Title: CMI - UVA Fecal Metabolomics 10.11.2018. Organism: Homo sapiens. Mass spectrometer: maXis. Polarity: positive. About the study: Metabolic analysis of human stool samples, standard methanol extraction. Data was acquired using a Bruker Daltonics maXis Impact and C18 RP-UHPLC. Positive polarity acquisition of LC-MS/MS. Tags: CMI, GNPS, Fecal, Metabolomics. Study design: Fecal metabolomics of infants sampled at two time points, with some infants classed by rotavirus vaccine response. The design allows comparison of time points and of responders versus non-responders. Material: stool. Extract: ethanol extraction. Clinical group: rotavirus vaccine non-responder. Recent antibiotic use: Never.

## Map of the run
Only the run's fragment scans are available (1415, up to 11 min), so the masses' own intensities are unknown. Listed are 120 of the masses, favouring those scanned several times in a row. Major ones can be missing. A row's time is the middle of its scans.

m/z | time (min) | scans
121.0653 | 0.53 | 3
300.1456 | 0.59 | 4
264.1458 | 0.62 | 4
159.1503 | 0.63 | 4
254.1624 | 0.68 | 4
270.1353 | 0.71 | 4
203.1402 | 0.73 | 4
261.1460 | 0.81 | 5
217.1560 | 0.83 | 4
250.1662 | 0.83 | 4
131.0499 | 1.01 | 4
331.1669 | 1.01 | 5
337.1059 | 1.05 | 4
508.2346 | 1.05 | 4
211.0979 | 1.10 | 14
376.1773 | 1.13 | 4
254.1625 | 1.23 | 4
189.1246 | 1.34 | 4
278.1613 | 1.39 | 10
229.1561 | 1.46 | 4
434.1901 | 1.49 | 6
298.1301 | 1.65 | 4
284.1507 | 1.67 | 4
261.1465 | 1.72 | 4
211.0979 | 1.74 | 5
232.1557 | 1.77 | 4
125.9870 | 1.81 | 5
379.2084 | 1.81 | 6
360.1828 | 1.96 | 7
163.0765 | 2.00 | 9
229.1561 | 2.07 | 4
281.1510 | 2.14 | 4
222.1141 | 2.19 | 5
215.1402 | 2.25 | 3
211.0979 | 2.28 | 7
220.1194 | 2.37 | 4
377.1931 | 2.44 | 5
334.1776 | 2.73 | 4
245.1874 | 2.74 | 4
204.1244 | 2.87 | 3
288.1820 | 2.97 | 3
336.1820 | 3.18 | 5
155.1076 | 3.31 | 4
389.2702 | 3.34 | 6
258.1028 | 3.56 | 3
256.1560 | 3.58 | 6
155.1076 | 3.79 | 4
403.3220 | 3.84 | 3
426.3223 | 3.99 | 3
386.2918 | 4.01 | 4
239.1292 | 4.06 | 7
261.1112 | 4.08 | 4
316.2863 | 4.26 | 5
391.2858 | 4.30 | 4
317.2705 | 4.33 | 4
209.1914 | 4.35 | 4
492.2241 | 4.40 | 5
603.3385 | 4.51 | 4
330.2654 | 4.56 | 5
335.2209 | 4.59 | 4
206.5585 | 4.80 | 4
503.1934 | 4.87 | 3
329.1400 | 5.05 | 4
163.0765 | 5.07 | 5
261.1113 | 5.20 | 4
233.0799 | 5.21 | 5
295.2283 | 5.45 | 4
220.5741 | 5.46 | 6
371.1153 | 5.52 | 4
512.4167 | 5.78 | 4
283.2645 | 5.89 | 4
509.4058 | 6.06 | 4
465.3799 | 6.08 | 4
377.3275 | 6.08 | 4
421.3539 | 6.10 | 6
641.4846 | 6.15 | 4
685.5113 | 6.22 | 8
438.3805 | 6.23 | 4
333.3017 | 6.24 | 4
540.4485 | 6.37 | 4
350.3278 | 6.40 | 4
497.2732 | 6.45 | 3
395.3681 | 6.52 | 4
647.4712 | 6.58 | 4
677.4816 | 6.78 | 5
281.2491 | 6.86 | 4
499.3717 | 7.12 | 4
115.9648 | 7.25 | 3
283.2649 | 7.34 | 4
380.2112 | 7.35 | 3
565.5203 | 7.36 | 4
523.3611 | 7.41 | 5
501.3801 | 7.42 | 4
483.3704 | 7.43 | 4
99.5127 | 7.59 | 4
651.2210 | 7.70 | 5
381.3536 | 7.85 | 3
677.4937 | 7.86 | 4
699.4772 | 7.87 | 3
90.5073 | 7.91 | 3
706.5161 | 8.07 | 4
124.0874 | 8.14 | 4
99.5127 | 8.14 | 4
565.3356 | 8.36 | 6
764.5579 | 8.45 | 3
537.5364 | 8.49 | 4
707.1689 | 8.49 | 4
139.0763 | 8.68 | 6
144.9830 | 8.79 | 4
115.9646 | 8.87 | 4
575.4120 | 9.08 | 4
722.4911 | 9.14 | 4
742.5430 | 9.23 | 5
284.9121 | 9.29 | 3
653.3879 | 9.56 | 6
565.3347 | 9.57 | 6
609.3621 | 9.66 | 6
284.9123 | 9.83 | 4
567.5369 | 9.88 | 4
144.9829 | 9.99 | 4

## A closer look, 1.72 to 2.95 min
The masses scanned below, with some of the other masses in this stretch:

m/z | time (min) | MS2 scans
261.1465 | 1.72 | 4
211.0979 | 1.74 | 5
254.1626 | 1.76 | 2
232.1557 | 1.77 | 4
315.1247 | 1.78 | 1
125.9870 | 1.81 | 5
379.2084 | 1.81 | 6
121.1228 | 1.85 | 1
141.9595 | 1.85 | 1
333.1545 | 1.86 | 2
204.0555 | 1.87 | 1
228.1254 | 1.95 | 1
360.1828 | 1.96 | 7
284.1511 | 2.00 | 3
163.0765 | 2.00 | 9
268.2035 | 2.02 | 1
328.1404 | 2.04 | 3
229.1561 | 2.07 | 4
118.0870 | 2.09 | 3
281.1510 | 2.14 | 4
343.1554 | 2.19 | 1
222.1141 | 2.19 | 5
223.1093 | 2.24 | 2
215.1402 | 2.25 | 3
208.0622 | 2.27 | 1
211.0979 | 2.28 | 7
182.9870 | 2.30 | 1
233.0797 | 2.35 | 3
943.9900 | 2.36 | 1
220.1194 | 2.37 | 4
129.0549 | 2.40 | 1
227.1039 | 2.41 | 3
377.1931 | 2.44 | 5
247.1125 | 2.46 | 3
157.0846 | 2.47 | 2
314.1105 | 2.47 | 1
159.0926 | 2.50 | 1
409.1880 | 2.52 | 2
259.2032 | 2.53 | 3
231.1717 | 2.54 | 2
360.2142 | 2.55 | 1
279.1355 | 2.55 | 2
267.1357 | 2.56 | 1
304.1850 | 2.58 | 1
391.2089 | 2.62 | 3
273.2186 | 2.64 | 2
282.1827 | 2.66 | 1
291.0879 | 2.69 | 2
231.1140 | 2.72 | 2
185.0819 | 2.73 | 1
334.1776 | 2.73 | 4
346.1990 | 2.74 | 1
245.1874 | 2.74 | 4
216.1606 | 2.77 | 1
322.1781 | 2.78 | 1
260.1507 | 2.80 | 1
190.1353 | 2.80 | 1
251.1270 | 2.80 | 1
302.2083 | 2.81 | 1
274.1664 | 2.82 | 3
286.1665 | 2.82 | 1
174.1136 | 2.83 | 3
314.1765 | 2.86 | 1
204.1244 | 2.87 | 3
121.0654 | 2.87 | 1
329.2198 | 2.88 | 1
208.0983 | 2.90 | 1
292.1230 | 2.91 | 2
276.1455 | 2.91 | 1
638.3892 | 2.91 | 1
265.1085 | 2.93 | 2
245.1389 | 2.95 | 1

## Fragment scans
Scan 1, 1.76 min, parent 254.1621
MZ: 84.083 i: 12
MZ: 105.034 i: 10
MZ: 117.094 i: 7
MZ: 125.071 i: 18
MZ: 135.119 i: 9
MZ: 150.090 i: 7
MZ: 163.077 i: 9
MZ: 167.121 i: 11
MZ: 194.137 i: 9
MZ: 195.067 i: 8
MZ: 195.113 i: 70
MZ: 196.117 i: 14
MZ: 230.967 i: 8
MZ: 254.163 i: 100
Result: Best ion formula, uncertain: C11H20N5O2+. A better scan would help confirm this. Estimated probability 0.69.
Annotated peaks: 105.034 = C7H5O+; 195.113 = C10H15N2O2+ loss of CH5N3; 254.163 = C11H20N5O2+ precursor
Candidates for C11H19N5O2 [M+H]+, with the chance of each: Verpacamide A, NC(N)=NCCCC1NC(=O)C2CCCN2C1=O, p=0.24; not listed, p=0.76

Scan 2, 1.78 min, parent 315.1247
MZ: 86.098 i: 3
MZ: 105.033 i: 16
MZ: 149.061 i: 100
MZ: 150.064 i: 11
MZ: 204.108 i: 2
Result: Tentatively Diethylene glycol dibenzoate, O=C(OCCOCCOC(=O)c1ccccc1)c1ccccc1 or a related isomer (C18H18O5, [M+H]+). A better scan would help confirm this. Estimated probability 0.69.
Annotated peaks: 105.033 = C7H5O+; 149.061 = C9H9O2+
Candidates for C18H18O5 [M+H]+, with the chance of each: Diethylene glycol dibenzoate, O=C(OCCOCCOC(=O)c1ccccc1)c1ccccc1, p=0.39; 2-[2-(2-benzoyloxyethoxy)ethyl]benzoic acid, O=C(OCCOCCc1ccccc1C(=O)O)c1ccccc1, p=0.03; not listed, p=0.58

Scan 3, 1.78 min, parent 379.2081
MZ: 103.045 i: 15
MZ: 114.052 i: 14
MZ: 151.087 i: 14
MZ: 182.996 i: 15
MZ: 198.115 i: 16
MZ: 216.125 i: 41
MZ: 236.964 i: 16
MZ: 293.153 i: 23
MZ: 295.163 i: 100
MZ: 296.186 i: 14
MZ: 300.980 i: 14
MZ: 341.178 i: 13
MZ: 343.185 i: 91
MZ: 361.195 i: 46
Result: Best ion formula, uncertain: C16H31N2O8+. A better scan would help confirm this.

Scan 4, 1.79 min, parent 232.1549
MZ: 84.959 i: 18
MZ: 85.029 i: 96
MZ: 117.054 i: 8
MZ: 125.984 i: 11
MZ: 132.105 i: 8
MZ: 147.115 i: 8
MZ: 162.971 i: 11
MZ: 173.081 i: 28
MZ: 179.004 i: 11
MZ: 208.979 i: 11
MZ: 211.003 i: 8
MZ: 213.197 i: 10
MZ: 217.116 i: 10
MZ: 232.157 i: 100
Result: Mass differences fit C3H9N to 173.081. Small ions: 85.029 C4H5O2+.

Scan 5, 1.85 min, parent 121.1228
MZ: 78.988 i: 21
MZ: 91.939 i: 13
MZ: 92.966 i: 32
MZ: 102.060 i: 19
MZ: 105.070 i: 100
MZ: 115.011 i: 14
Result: Best ion formula, uncertain: C6H17O2+. This ion alone may not settle the call. Much of the strong signal is not assigned to this ion.

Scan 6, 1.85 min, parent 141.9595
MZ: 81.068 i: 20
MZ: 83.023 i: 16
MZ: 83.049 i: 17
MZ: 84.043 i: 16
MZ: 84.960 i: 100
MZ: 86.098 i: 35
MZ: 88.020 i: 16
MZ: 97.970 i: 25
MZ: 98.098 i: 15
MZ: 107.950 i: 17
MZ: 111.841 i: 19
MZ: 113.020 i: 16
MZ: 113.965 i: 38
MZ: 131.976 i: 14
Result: Best ion formula, uncertain: C4NO3S+. This ion alone may not settle the call. Much of the strong signal is not assigned to this ion.

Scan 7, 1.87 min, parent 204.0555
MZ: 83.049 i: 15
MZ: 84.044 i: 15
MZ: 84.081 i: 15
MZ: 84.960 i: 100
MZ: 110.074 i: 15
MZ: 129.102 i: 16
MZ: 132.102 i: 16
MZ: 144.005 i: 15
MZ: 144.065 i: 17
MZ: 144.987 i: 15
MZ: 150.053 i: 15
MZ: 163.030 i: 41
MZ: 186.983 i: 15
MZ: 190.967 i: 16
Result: Small ions: 84.081 C5H10N+. Commonly read as 84.081 (lysine or pipecolate immonium), though other structures fit.

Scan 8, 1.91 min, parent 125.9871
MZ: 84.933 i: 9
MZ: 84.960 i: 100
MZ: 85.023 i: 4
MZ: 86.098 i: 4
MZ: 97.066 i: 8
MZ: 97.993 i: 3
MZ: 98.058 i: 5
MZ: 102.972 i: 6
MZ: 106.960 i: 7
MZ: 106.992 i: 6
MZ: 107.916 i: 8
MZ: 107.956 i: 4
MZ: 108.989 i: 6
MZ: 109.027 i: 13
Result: Likely inorganic or metal-containing ion. A better scan would help confirm this. Estimated probability 0.69.

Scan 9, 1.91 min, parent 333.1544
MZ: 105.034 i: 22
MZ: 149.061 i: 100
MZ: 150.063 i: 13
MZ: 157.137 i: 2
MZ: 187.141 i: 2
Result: Likely Diethylene glycol dibenzoate, O=C(OCCOCCOC(=O)c1ccccc1)c1ccccc1 (C18H18O5, [M+NH4]+). Estimated probability 0.88. Likely class: Benzene and substituted derivatives. The selected precursor is its M+1 isotope peak.

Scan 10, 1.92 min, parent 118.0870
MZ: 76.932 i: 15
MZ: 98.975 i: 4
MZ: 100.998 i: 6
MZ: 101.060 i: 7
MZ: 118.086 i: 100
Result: Composition C5H12NO2+; not identified further.

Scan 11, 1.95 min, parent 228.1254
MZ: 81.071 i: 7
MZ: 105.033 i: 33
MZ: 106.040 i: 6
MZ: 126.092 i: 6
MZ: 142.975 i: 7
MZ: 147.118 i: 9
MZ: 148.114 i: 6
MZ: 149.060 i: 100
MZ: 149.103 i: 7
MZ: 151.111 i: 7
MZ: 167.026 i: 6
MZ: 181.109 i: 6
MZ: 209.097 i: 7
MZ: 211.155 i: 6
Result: Tentatively 2-(2-Hydroxyethoxy)ethyl benzoate, O=C(OCCOCCO)c1ccccc1 (C11H14O4, [M+NH4]+). A better scan would help confirm this. Estimated probability 0.62.
Annotated peaks: 105.033 = C7H5O+; 149.060 = C9H9O2+; 151.111 = C10H15O+ loss of CH3NO3
Candidates for C11H14O4 [M+NH4]+, with the chance of each: 2-(2-Hydroxyethoxy)ethyl benzoate, O=C(OCCOCCO)c1ccccc1, p=0.62; not listed, p=0.38

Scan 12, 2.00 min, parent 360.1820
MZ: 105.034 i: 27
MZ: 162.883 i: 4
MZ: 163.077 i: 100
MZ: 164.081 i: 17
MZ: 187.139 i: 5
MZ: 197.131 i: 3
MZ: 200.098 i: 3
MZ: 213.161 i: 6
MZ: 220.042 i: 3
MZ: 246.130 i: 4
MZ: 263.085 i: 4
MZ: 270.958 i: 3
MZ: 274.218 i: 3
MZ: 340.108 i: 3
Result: Composition C20H26NO5+; not identified further. A better scan would help confirm this. Estimated probability 0.96.
Annotated peaks: 105.034 = C7H5O+; 163.077 = C10H11O2+

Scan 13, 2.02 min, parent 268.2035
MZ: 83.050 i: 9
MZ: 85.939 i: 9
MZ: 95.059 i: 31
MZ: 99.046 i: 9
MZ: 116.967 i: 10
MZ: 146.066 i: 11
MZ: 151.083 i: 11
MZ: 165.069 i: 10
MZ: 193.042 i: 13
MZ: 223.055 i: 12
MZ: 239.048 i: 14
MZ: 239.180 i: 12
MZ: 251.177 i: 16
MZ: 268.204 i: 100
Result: Mass differences fit NH3 to 251.177. Small ions: 83.050 C5H7O+.

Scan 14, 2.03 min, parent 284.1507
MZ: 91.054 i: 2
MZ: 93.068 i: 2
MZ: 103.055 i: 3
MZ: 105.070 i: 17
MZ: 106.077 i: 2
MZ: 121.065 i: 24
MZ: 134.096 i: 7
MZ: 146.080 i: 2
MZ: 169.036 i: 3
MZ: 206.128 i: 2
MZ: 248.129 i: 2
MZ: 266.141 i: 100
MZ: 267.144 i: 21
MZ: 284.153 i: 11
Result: C14H22NO5+; most likely C14H21NO5 as [M+H]+. No structure assigned. Estimated probability 0.88.
Annotated peaks: 105.070 = C8H9+; 121.065 = C8H9O+; 134.096 = C9H12N+; 266.141 = C14H20NO4+ loss of H2O; 284.153 = C14H22NO5+ precursor

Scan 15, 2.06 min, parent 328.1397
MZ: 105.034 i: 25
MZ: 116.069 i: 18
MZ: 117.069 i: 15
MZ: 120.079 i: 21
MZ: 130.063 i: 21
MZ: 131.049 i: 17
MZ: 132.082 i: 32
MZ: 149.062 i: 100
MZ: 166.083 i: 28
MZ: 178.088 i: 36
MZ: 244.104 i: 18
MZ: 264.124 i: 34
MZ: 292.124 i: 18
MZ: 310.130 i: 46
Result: Best ion formula, uncertain: C15H22NO7+. Estimated probability 0.74.
Annotated peaks: 105.034 = C7H5O+; 131.049 = C9H7O+; 132.082 = C9H10N+; 178.088 = C10H12NO2+; 264.124 = C14H18NO4+ loss of CH2O2 + H2O; 310.130 = C15H20NO6+ loss of H2O

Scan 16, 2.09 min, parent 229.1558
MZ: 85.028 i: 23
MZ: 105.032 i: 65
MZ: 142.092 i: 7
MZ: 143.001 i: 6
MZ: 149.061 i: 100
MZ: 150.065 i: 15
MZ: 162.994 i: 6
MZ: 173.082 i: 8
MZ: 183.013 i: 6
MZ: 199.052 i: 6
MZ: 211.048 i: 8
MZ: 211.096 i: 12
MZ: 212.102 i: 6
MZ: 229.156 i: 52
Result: Best ion formula, uncertain: C11H21N2O3+. This spectrum alone may not be enough to confirm it.

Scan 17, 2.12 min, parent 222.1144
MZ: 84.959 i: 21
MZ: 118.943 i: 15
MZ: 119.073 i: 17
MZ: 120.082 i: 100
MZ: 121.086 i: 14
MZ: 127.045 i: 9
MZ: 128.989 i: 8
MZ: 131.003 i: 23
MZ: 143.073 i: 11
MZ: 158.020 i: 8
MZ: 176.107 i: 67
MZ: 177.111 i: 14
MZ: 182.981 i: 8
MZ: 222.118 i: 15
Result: C12H16NO3+; most likely C12H15NO3 as [M+H]+. No structure assigned. Estimated probability 0.83.
Annotated peaks: 119.073 = C8H9N+•; 120.082 = C8H10N+; 143.073 = C10H9N+•; 176.107 = C11H14NO+ loss of CH2O2

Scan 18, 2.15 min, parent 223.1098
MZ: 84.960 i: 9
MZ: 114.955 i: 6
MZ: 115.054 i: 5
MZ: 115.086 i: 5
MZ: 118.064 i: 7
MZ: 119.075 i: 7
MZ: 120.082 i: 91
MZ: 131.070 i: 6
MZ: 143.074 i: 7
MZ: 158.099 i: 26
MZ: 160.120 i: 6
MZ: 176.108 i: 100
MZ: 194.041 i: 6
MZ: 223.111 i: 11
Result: C11H15N2O3+; most likely C11H14N2O3 as [M+H]+. No structure assigned.

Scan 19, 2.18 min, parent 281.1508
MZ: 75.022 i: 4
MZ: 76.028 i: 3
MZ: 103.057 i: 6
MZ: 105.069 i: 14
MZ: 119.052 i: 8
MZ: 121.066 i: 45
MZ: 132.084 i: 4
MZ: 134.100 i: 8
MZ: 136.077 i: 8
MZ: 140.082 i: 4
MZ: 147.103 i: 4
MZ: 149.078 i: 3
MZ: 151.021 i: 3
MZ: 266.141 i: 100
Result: Composition C14H21N2O4+; not identified further. A better scan would help confirm this.

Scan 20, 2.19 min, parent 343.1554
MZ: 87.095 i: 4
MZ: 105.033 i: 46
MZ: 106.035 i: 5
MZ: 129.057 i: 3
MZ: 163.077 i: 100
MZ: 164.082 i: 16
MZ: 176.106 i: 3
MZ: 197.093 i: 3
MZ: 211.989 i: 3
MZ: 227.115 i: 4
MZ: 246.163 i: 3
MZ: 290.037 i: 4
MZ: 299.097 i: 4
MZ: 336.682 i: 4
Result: Composition C20H23O5+; not identified further. A better scan would help confirm this. Much of the strong signal is not assigned to this ion.

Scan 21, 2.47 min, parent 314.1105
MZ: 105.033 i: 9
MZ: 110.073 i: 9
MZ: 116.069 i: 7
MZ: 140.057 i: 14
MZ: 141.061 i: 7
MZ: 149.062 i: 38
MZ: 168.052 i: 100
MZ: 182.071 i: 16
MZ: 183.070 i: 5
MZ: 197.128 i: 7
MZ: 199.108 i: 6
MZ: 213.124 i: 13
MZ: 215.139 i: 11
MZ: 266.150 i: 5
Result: Best ion formula, uncertain: C11H16N5O6+. Estimated probability 0.82.
Annotated peaks: 168.052 = C5H6N5O2+; 199.108 = C9H15N2O3+; 213.124 = C8H15N5O2+•
Candidates for C11H15N5O6 [M+H]+, with the chance of each: COC1C(O)C(CO)OC1n1c(=O)[nH]c2c(=O)[nH]c(N)nc21, p=0.05; CC1(O)C(O)C(CO)OC1n1c(=O)[nH]c2c(=O)[nH]c(N)nc21, p=0.04; COCC1OC(n2c(=O)[nH]c3c(=O)[nH]c(N)nc32)C(O)C1O, p=0.04; not listed, p=0.87

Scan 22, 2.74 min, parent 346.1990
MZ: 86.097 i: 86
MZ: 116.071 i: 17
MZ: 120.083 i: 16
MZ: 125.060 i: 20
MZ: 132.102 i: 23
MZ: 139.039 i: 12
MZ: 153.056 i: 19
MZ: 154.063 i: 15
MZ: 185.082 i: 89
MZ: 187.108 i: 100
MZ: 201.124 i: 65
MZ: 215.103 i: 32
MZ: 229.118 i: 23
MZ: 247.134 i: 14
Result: C15H28N3O6+; most likely C15H27N3O6 as [M+H]+. No structure assigned. Estimated probability 0.91.
Annotated peaks: 86.097 = C5H12N+; 116.071 = C5H10NO2+; 125.060 = C7H9O2+; 132.102 = C6H14NO2+; 139.039 = C7H7O3+; 153.056 = C8H9O3+; 154.063 = C8H10O3+•; 185.082 = C9H13O4+; 187.108 = C8H15N2O3+; 201.124 = C9H17N2O3+; 215.103 = C9H15N2O4+; 247.134 = C13H17N3O2+•

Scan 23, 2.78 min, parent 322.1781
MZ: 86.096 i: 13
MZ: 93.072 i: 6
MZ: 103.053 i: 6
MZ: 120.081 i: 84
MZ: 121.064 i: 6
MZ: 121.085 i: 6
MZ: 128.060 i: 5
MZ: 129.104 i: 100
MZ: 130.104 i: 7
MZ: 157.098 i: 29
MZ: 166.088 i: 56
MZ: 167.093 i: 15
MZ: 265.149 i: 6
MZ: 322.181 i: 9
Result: C16H24N3O4+; most likely C16H23N3O4 as [M+H]+. No structure assigned. Estimated probability 0.94.
Annotated peaks: 86.096 = C5H12N+; 120.081 = C8H10N+; 129.104 = C6H13N2O+; 157.098 = C7H13N2O2+; 322.181 = C16H24N3O4+ precursor

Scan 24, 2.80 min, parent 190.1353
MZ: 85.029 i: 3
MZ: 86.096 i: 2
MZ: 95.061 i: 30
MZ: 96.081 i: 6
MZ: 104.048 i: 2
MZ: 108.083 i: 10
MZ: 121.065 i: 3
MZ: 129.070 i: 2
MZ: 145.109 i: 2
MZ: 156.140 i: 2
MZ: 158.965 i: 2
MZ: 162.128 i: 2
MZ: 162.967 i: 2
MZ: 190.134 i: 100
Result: C11H16N3+; most likely C11H15N3 as [M+H]+. No structure assigned. Estimated probability 0.80.
Annotated peaks: 86.096 = C5H12N+; 95.061 = C5H7N2+ loss of C6H9N; 96.081 = C6H10N+ loss of C5H6N2; 129.070 = C10H9+ loss of CH7N3; 190.134 = C11H16N3+ precursor

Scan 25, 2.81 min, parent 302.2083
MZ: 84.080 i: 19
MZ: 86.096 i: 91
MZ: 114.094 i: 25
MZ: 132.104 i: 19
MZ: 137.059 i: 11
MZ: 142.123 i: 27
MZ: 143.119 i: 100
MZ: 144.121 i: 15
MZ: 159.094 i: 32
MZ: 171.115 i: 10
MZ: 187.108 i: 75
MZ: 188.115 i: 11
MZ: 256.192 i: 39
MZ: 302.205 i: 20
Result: Composition C14H28N3O4+; not identified further. Estimated probability 0.92.
Annotated peaks: 86.096 = C5H12N+; 142.123 = C8H16NO+; 143.119 = C7H15N2O+; 187.108 = C8H15N2O3+
Candidates for C14H27N3O4 [M+H]+, with the chance of each: Gly-Ile-Leu, CCC(C)C(NC(=O)CN)C(=O)NC(CC(C)C)C(=O)O, p=0.10; Gly-Leu-Leu, CC(C)CC(NC(=O)C(CC(C)C)NC(=O)CN)C(=O)O, p=0.09; Gly-Ile-Ile, CCC(C)C(NC(=O)C(NC(=O)CN)C(C)CC)C(=O)O, p=0.06; Gly-Leu-Ile, CCC(C)C(NC(=O)C(CC(C)C)NC(=O)CN)C(=O)O, p=0.06; CC(C)CC(N)C(=O)NCC(=O)NC(CC(C)C)C(=O)O, p=0.05; not listed, p=0.64

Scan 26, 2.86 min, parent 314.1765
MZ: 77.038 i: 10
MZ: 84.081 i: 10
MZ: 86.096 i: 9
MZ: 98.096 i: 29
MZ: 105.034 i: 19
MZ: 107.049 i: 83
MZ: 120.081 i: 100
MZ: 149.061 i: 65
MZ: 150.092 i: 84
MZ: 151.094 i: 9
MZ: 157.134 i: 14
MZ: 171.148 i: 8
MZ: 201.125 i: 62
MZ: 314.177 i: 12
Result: Composition C19H24NO3+; not identified further. Estimated probability 0.98.
Annotated peaks: 84.081 = C5H10N+; 86.096 = C5H12N+; 98.096 = C6H12N+; 105.034 = C7H5O+; 107.049 = C7H7O+; 120.081 = C8H10N+; 149.061 = C9H9O2+; 150.092 = C9H12NO+; 314.177 = C19H24NO3+ precursor

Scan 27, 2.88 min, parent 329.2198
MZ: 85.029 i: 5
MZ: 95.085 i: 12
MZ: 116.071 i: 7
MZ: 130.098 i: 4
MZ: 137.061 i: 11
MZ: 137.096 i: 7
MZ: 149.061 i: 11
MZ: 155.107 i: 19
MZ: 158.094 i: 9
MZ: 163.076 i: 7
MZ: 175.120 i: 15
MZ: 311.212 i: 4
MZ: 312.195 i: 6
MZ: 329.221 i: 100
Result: C15H29N4O4+; most likely C15H28N4O4 as [M+H]+. No structure assigned. Estimated probability 0.96. Likely class: Carboxylic acids and derivatives.
Annotated peaks: 85.029 = C4H5O2+; 95.085 = C7H11+; 116.071 = C5H10NO2+; 130.098 = C5H12N3O+; 137.061 = C8H9O2+; 137.096 = C9H13O+; 149.061 = C9H9O2+; 155.107 = C9H15O2+; 163.076 = C10H11O2+; 175.120 = C6H15N4O2+; 312.195 = C15H26N3O4+ loss of NH3

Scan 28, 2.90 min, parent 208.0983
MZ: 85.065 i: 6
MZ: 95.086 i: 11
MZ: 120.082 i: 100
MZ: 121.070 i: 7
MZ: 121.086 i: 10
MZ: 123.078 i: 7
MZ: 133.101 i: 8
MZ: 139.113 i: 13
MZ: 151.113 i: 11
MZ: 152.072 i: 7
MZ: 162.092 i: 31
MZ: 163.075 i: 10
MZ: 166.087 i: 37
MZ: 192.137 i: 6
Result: C11H14NO3+; most likely C11H13NO3 as [M+H]+. No structure assigned. Estimated probability 0.90. Likely class: Carboxylic acids and derivatives.
Annotated peaks: 85.065 = C5H9O+; 95.086 = C7H11+; 120.082 = C8H10N+ loss of C3H4O3; 133.101 = C10H13+ loss of CHNO3; 152.072 = C8H10NO2+ loss of C3H4O; 162.092 = C10H12NO+ loss of CH2O2; 163.075 = C10H11O2+ loss of CH3NO; 166.087 = C9H12NO2+ loss of C2H2O
Candidates for C11H13NO3 [M+H]+, with the chance of each: N-acetylphenylalanine, CC(=O)NC(Cc1ccccc1)C(=O)O, p=0.35; not listed, p=0.65

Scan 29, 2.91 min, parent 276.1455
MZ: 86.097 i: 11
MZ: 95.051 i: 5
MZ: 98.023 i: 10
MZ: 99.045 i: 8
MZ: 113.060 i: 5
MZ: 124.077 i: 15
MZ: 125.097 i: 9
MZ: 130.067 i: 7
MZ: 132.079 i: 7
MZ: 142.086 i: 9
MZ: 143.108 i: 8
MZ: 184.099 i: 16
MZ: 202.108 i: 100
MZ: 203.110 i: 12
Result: C12H22NO6+; most likely C12H21NO6 as [M+H]+. No structure assigned. Estimated probability 0.89.
Annotated peaks: 86.097 = C5H12N+; 99.045 = C5H7O2+; 113.060 = C6H9O2+; 124.077 = C7H10NO+; 125.097 = C8H13O+; 202.108 = C9H16NO4+ loss of C3H6O2

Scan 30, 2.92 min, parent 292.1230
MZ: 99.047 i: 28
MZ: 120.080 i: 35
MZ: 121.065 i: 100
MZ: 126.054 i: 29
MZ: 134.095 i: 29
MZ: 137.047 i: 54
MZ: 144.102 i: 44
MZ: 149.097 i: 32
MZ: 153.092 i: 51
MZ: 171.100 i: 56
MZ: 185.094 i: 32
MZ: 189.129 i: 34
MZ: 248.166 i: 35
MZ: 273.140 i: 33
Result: Best ion formula, uncertain: C12H22NO5S+. A better scan would help confirm this.

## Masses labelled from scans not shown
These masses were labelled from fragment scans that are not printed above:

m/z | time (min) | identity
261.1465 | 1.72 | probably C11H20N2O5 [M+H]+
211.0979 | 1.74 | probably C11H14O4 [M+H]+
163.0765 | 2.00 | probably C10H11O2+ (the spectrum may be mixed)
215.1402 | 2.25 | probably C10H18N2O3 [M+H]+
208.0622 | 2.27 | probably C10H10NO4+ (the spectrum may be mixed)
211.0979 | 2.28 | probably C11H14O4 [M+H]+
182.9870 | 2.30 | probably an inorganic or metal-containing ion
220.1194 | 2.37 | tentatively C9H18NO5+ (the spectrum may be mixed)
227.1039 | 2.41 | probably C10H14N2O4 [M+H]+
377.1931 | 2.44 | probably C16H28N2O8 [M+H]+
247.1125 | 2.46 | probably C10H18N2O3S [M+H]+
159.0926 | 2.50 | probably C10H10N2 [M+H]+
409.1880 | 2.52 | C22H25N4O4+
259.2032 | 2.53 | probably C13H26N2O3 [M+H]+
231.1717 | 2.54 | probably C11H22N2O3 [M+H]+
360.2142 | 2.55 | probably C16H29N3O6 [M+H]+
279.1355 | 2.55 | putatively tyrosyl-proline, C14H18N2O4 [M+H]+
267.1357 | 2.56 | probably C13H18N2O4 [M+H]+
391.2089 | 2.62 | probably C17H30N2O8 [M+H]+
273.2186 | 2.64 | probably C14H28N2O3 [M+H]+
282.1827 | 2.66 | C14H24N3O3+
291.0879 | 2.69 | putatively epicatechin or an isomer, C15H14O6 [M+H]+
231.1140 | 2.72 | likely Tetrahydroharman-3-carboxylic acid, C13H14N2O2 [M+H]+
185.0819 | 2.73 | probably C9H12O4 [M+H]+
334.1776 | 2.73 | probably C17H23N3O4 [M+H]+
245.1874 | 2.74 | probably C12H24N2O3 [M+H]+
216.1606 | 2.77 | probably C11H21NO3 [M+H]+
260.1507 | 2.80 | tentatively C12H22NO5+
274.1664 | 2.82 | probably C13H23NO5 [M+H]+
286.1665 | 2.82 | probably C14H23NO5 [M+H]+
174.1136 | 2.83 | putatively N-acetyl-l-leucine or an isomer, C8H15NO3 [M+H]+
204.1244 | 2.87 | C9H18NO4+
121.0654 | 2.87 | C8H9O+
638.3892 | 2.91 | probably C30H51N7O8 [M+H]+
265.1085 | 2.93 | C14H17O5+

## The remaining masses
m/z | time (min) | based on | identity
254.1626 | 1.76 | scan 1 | tentatively C11H20N5O2+
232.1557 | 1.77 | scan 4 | unassigned
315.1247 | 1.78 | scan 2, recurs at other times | tentatively Diethylene glycol dibenzoate or an isomer, C18H18O5 [M+H]+, usually a lab contaminant (perhaps background, or a peak's tail)
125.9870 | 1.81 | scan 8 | probably an inorganic or metal-containing ion
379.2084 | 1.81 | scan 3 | tentatively C16H31N2O8+
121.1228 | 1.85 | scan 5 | tentatively C6H17O2+ (the spectrum may be mixed)
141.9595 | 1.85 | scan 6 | tentatively C4NO3S+ (the spectrum may be mixed)
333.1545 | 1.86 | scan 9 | perhaps an isotope peak of C18H22NO5+
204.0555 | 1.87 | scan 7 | unassigned
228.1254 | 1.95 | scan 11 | tentatively 2-(2-Hydroxyethoxy)ethyl benzoate, C11H14O4 [M+NH4]+, usually a lab contaminant
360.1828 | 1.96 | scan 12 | probably C20H26NO5+
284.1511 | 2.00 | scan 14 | probably C14H21NO5 [M+H]+
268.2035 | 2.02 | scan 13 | unassigned
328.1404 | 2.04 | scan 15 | tentatively C15H22NO7+
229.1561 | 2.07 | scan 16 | tentatively C11H21N2O3+
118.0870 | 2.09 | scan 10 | probably C5H12NO2+
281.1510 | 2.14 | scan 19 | probably C14H21N2O4+
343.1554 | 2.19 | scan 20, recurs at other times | probably C20H23O5+ (the spectrum may be mixed) (perhaps background, or a peak's tail)
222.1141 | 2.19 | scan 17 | probably C12H15NO3 [M+H]+
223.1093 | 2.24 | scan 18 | probably C11H14N2O3 [M+H]+
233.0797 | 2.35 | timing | probably [M+Na]+ of the molecule that gives 211.0979 (C11H14O4)
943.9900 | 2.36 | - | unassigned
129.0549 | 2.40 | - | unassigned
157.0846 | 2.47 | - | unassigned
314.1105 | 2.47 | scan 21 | tentatively C11H16N5O6+
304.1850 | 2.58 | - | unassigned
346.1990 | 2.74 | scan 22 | probably C15H27N3O6 [M+H]+
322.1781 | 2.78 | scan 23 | probably C16H23N3O4 [M+H]+
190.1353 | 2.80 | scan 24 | probably C11H15N3 [M+H]+
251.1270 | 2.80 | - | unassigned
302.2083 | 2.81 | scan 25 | C14H28N3O4+
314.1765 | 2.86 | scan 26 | C19H24NO3+
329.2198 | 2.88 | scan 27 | probably C15H28N4O4 [M+H]+
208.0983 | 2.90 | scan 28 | probably C11H13NO3 [M+H]+
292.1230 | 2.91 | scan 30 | tentatively C12H22NO5S+
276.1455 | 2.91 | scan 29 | probably C12H21NO6 [M+H]+
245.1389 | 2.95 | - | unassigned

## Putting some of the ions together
- At 2.28 min, 2 masses probably come from one molecule, C11H14O4: 211.0979 [M+H]+ and 233.0797 [M+Na]+.